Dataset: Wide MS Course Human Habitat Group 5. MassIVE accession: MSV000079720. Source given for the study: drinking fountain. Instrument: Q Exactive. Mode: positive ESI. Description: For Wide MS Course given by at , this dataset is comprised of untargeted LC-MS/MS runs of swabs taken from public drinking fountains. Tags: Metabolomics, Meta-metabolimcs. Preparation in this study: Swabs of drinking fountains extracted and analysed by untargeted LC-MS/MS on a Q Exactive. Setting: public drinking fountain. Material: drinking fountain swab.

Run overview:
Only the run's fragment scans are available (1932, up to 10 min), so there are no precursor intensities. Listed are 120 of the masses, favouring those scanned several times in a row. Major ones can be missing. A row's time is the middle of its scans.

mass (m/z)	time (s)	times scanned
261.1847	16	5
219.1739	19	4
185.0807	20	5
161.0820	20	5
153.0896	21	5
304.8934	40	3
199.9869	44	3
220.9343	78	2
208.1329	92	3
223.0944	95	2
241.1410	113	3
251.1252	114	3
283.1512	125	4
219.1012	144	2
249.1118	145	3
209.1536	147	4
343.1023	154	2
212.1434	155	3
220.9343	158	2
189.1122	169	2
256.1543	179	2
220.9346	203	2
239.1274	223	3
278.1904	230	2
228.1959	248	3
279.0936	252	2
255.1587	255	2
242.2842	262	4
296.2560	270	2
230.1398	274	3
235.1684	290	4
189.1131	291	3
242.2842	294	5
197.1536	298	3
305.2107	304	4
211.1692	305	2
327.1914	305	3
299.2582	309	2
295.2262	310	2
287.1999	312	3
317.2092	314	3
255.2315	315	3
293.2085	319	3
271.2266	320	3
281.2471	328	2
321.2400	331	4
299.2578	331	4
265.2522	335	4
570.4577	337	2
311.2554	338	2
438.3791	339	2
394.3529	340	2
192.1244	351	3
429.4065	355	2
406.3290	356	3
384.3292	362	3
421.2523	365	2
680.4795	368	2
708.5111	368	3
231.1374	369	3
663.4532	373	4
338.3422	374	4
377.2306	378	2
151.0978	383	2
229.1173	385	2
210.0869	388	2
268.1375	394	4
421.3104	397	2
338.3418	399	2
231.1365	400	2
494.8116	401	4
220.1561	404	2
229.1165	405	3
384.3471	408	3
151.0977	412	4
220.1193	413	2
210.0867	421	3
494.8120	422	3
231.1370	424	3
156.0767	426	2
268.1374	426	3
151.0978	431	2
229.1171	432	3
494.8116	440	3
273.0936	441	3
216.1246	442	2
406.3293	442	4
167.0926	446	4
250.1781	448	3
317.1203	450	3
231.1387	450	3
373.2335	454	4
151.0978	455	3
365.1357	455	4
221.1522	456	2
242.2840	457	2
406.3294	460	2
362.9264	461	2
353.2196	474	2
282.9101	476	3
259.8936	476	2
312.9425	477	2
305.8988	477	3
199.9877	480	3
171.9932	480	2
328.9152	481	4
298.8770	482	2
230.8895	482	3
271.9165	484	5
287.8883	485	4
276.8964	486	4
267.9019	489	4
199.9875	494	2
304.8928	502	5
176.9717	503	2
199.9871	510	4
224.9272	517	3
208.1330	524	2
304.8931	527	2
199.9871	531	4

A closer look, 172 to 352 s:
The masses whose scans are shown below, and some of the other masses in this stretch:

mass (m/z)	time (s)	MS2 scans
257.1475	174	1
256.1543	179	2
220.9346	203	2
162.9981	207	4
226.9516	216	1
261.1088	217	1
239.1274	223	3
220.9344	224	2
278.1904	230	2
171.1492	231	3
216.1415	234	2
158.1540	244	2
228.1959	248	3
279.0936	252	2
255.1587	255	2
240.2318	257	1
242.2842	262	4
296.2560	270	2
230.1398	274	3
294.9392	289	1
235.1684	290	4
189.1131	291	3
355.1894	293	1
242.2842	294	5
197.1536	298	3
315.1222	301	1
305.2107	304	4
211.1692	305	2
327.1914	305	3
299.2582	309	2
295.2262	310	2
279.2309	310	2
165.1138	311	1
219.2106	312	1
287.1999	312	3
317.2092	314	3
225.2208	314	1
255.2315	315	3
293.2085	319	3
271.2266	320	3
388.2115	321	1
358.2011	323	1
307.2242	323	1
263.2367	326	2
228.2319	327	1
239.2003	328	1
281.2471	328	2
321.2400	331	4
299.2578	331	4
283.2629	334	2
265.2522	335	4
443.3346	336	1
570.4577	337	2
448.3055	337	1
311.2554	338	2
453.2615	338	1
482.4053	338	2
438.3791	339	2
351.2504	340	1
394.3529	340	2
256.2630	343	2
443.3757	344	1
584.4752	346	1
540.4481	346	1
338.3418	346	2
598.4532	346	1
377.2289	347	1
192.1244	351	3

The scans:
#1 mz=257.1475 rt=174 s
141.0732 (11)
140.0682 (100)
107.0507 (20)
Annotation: Composition C10H22N2NaO4+; not identified further. A better scan would help confirm this. (p = 0.93).
Assigned peaks: 140.0682 = C5H11NNaO2+ loss of C5H11NO2

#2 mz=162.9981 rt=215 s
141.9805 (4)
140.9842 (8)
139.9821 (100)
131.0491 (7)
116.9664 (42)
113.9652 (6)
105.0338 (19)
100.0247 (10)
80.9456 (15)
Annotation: Reads as inorganic or metal-containing ion. (p = 0.80)

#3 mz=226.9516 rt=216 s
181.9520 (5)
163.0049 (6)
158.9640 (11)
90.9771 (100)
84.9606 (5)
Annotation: Reads as salt cluster ion. (p = 0.80)

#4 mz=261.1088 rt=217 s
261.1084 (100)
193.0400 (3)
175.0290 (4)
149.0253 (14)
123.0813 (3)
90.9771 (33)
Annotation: Reads as inorganic or metal-containing ion. A better scan would help confirm this. (p = 0.78)

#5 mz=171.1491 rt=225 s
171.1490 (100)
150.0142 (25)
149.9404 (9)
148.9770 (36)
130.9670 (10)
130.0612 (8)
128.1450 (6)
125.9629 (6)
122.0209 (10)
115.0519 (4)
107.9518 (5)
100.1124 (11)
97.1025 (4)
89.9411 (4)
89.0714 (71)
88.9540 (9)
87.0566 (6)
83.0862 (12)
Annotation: C9H19N2O+; most likely C9H18N2O as [M+H]+. No structure assigned.

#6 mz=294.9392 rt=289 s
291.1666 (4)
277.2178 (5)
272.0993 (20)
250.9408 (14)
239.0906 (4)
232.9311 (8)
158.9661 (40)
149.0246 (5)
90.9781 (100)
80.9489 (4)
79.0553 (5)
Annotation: Reads as salt cluster ion. (p = 0.80)

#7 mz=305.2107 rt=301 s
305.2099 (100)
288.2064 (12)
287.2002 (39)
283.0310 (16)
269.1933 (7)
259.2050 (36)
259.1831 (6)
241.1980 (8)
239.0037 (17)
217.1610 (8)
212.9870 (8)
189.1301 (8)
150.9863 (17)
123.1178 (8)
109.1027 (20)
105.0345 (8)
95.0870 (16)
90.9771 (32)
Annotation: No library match. No formula scored well. Precursor loses H2O to 287.2002.

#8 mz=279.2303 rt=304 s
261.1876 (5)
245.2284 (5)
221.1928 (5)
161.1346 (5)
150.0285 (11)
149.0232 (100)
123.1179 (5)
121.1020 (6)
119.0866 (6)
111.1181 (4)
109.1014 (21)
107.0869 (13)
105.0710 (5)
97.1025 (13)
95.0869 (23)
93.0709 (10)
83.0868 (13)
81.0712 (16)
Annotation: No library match. No formula scored well. Low-mass fragments fit 109.1014 C8H13+.

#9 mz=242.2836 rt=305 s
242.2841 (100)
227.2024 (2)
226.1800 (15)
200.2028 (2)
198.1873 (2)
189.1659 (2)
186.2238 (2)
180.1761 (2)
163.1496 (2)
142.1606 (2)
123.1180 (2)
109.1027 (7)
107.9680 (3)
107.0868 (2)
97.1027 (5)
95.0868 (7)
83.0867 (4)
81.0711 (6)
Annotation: Tentative composition C16H36N+. A better scan would help confirm this.

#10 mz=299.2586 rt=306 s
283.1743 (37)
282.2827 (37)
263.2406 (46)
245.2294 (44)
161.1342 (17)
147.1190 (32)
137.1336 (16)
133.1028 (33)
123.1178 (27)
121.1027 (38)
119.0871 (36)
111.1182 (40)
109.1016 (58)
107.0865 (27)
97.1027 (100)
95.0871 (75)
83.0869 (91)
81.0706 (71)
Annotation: Composition C18H35O3+; not identified further. A better scan would help confirm this.

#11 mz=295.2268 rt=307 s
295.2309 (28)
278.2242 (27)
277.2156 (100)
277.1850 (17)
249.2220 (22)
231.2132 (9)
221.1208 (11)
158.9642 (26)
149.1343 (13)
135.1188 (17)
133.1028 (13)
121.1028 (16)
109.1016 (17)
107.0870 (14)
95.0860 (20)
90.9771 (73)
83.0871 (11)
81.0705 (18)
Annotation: Composition C18H31O3+; not identified further.

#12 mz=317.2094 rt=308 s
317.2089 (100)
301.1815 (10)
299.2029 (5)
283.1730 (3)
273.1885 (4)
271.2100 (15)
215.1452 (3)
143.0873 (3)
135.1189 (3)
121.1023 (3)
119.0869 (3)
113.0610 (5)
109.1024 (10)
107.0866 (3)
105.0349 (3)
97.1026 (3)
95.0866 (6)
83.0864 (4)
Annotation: Tentative composition C18H30NaO3+. Another ion of the same compound would help confirm this.

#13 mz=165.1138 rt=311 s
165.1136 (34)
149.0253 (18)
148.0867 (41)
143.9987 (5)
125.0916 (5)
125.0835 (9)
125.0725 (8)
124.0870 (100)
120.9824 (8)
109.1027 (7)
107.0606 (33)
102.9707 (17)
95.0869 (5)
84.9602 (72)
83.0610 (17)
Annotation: Tentative composition C8H13N4+. (p = 0.67).
Assigned peaks: 165.1136 = precursor; 148.0867 = C8H10N3+ loss of NH3; 125.0835 = C5H9N4+ loss of C3H4; 124.0870 = C6H10N3+ loss of C2H3N; 107.0606 = C6H7N2+ loss of C2H6N2; 83.0610 = C4H7N2+ loss of C4H6N2

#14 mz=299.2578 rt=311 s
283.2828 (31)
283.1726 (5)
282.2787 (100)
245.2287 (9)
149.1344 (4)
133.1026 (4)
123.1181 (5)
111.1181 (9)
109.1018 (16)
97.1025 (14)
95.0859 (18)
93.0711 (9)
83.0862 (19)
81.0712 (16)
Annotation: Composition C18H35O3+; not identified further. A better scan would help confirm this. Some main peaks are unassigned, so the spectrum may be mixed.

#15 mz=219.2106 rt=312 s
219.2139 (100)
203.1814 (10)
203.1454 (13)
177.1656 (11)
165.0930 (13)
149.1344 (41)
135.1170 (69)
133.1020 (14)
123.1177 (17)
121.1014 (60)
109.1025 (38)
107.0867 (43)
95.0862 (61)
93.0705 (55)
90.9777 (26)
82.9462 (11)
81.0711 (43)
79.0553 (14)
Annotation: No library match. Formula candidates: C16H27+, score 0.57. Assuming C16H27+: fragments: 135.1170 C10H15+, 133.1020 C10H13+, 123.1177 C9H15+, 121.1014 C9H13+, 109.1025 C8H13+, 107.0867 C8H11+, 95.0862 C7H11+, 93.0705 C7H9+, 81.0711 C6H9+, 79.0553 C6H7+. Precursor loses C3H6 to 177.1656.

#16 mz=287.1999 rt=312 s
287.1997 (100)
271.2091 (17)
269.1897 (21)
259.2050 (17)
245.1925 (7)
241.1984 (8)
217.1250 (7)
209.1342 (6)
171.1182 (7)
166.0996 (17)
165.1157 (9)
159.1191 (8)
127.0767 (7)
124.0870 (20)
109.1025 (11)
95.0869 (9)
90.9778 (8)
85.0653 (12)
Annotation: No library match. No formula scored well. Precursor loses H2O to 269.1897. Low-mass fragments fit 124.0870 C6H10N3+, 85.0653 C5H9O+.

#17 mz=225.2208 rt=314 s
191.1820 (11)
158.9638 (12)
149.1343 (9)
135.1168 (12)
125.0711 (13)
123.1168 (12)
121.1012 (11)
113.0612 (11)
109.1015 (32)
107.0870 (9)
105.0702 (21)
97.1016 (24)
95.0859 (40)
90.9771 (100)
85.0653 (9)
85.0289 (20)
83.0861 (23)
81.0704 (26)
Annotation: C15H29O+; most likely C15H28O as [M+H]+. No structure assigned.

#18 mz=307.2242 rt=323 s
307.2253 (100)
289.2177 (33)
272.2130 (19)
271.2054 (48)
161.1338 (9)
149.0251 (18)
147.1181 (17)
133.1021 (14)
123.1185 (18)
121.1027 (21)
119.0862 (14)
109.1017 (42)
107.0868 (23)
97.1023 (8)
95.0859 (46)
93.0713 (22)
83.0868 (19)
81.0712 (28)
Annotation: C17H32NaO3+; most likely C17H32O3 as [M+Na]+. No structure assigned.

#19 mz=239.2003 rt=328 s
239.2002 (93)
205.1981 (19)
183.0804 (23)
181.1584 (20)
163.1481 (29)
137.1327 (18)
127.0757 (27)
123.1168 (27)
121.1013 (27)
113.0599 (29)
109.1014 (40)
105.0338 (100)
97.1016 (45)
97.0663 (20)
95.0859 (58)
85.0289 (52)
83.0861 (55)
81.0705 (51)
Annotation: Composition C15H27O2+; not identified further. (p = 0.99).
Assigned peaks: 239.2002 = precursor; 181.1584 = C12H21O+ loss of C3H6O; 163.1481 = C12H19+ loss of C3H8O2; 137.1327 = C10H17+ loss of C5H10O2; 127.0757 = C7H11O2+ loss of C8H16; 123.1168 = C9H15+ loss of C6H12O2; 121.1013 = C9H13+ loss of C6H14O2; 113.0599 = C6H9O2+ loss of C9H18; 109.1014 = C8H13+ loss of C7H14O2; 97.1016 = C7H13+ loss of C8H14O2; 95.0859 = C7H11+ loss of C8H16O2; 85.0289 = C4H5O2+ loss of C11H22; 83.0861 = C6H11+ loss of C9H16O2; 81.0705 = C6H9+ loss of C9H18O2

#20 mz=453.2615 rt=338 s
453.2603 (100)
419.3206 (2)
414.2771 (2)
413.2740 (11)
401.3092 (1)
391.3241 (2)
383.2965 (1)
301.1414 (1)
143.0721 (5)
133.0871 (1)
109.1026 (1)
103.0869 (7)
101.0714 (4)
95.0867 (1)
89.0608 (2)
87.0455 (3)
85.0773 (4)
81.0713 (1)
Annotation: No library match. No formula scored well. Low-mass fragments fit 103.0869 C4H11N2O+, 101.0714 C4H9N2O+.

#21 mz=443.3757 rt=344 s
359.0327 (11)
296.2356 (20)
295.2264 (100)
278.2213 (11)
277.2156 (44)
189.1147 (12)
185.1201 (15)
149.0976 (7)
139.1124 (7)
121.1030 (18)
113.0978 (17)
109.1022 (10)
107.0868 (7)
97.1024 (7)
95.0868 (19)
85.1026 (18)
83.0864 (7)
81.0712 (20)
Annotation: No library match. No formula scored well. Low-mass fragments fit 139.1124 C9H15O+.

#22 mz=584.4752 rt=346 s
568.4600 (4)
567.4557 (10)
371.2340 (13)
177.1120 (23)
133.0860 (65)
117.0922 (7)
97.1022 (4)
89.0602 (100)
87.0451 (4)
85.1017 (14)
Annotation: [M+NH4]+ of C30H62O9; a weak lead is CCCCCCCCCCCCCCOCCOCCOCCOCCOCCOCCOCCOCCO or something close to it. (p = 0.65). Class: Organooxygen compounds.
Assigned peaks: 177.1120 = C8H17O4+; 133.0860 = C6H13O3+; 117.0922 = C6H13O2+; 97.1022 = C7H13+; 89.0602 = C4H9O2+; 87.0451 = C4H7O2+; 85.1017 = C6H13+

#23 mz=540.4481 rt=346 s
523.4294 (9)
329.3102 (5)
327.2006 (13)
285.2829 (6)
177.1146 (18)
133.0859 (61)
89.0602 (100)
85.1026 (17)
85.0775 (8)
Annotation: [M+NH4]+ of C28H58O8; a weak lead is CCCCCCCCCCCCCCOCCOCCOCCOCCOCCOCCOCCO or something close to it. (p = 0.52) Class: Organooxygen compounds.

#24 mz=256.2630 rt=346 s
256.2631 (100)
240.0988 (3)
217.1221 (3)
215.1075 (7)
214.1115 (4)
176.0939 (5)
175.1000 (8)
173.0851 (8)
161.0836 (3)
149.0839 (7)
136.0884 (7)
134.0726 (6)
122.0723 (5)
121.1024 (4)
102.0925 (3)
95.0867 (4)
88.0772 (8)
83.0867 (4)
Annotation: Composition C16H34NO+; not identified further. A better scan would help confirm this.

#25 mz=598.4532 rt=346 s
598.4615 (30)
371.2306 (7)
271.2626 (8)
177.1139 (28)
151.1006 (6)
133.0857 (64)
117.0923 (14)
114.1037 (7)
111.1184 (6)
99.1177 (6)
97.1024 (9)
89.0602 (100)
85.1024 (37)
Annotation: C30H64NO10+; most likely C30H60O10 as [M+NH4]+. No structure assigned. A better scan would help confirm this. (p = 0.82).
Candidates for C30H60O10 [M+NH4]+, with the chance of each: CCCCCCCCCCCCCCOCCOCCOCCOCCOCCOCCOCCOCC(=O)O 0.49; not listed 0.51
Assigned peaks: 598.4615 = precursor; 133.0857 = C6H13O3+; 117.0923 = C6H13O2+; 99.1177 = C7H15+; 97.1024 = C7H13+; 89.0602 = C4H9O2+; 85.1024 = C6H13+

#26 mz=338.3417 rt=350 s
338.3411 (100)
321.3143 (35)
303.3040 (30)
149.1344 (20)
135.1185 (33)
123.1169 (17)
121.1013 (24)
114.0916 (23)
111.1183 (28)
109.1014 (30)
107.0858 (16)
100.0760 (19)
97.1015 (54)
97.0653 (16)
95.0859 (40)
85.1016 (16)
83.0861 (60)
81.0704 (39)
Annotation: C22H44NO+; most likely C22H43NO as [M+H]+. No structure assigned. (p = 0.98). Class: Fatty Acyls.
Assigned peaks: 338.3411 = precursor; 123.1169 = C9H15+; 121.1013 = C9H13+; 114.0916 = C6H12NO+; 109.1014 = C8H13+; 107.0858 = C8H11+; 100.0760 = C5H10NO+; 97.1015 = C7H13+; 97.0653 = C6H9O+; 95.0859 = C7H11+; 85.1016 = C6H13+; 83.0861 = C6H11+; 81.0704 = C6H9+

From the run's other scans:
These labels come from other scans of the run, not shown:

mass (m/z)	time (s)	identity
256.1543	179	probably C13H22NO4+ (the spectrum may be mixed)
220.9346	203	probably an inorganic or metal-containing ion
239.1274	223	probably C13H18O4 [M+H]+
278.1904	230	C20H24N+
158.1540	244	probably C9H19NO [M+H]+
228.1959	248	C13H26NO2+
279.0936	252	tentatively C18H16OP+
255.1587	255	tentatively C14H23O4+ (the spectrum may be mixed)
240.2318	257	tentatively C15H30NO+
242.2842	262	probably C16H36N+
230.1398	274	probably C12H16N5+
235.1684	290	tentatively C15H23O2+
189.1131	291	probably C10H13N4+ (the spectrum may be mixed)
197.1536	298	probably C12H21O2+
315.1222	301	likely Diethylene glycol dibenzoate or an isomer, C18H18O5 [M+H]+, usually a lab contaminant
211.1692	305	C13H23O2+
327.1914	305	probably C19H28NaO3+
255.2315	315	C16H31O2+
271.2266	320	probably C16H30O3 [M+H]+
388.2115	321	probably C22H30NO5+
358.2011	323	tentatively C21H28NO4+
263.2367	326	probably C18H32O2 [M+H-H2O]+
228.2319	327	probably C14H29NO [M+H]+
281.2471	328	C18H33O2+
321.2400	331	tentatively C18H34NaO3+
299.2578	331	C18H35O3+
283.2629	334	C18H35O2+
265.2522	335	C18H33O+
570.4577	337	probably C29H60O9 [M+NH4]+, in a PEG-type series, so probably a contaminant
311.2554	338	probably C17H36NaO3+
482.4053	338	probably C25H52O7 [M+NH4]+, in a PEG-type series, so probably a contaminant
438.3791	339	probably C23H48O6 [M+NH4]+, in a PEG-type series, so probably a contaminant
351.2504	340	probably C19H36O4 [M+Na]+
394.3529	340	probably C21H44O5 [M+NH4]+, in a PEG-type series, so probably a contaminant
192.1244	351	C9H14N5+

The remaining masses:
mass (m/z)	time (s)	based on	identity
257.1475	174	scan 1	probably C10H22N2NaO4+
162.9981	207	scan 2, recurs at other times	probably an inorganic or metal-containing ion (perhaps background, or a peak's tail)
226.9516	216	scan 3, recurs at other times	probably a salt cluster ion (perhaps background, or a peak's tail)
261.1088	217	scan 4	probably an inorganic or metal-containing ion
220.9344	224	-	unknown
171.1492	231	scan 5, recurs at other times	probably C9H18N2O [M+H]+ (perhaps background, or a peak's tail)
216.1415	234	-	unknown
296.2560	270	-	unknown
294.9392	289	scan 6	probably a salt cluster ion
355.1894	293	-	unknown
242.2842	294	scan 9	tentatively C16H36N+
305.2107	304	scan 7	unknown
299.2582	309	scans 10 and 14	probably C18H35O3+
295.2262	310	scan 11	probably C18H31O3+
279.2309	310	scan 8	unknown
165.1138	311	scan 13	tentatively C8H13N4+
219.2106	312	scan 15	unknown
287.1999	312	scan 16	unknown
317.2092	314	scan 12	tentatively C18H30NaO3+
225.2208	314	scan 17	probably C15H28O [M+H]+
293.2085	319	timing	probably [M+Na]+ of the molecule that gives 271.2266 (C16H30O3)
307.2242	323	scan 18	probably C17H32O3 [M+Na]+
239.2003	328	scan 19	C15H27O2+
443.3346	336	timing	probably [M+Na]+ of the molecule that gives 438.3791 (C23H48O6), in a PEG-type series, so probably a contaminant
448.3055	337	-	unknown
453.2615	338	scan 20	unknown
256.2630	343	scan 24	probably C16H34NO+
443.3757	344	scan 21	unknown
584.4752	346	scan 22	tentatively CCCCCCCCCCCCCCOCCOCCOCCOCCOCCOCCOCCOCCO or an isomer, C30H62O9 [M+NH4]+, usually a lab contaminant
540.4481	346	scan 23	tentatively CCCCCCCCCCCCCCOCCOCCOCCOCCOCCOCCOCCO or an isomer, C28H58O8 [M+NH4]+, usually a lab contaminant
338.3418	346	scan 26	probably C22H43NO [M+H]+
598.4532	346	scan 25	probably C30H60O10 [M+NH4]+
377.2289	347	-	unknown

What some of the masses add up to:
- At 320 s, 2 masses probably come from one molecule, C16H30O3: 271.2266 [M+H]+ and 293.2085 [M+Na]+.
- At 339 s, 2 masses probably come from one molecule, C23H48O6, in a PEG-type series, so probably a contaminant: 438.3791 [M+NH4]+ and 443.3346 [M+Na]+.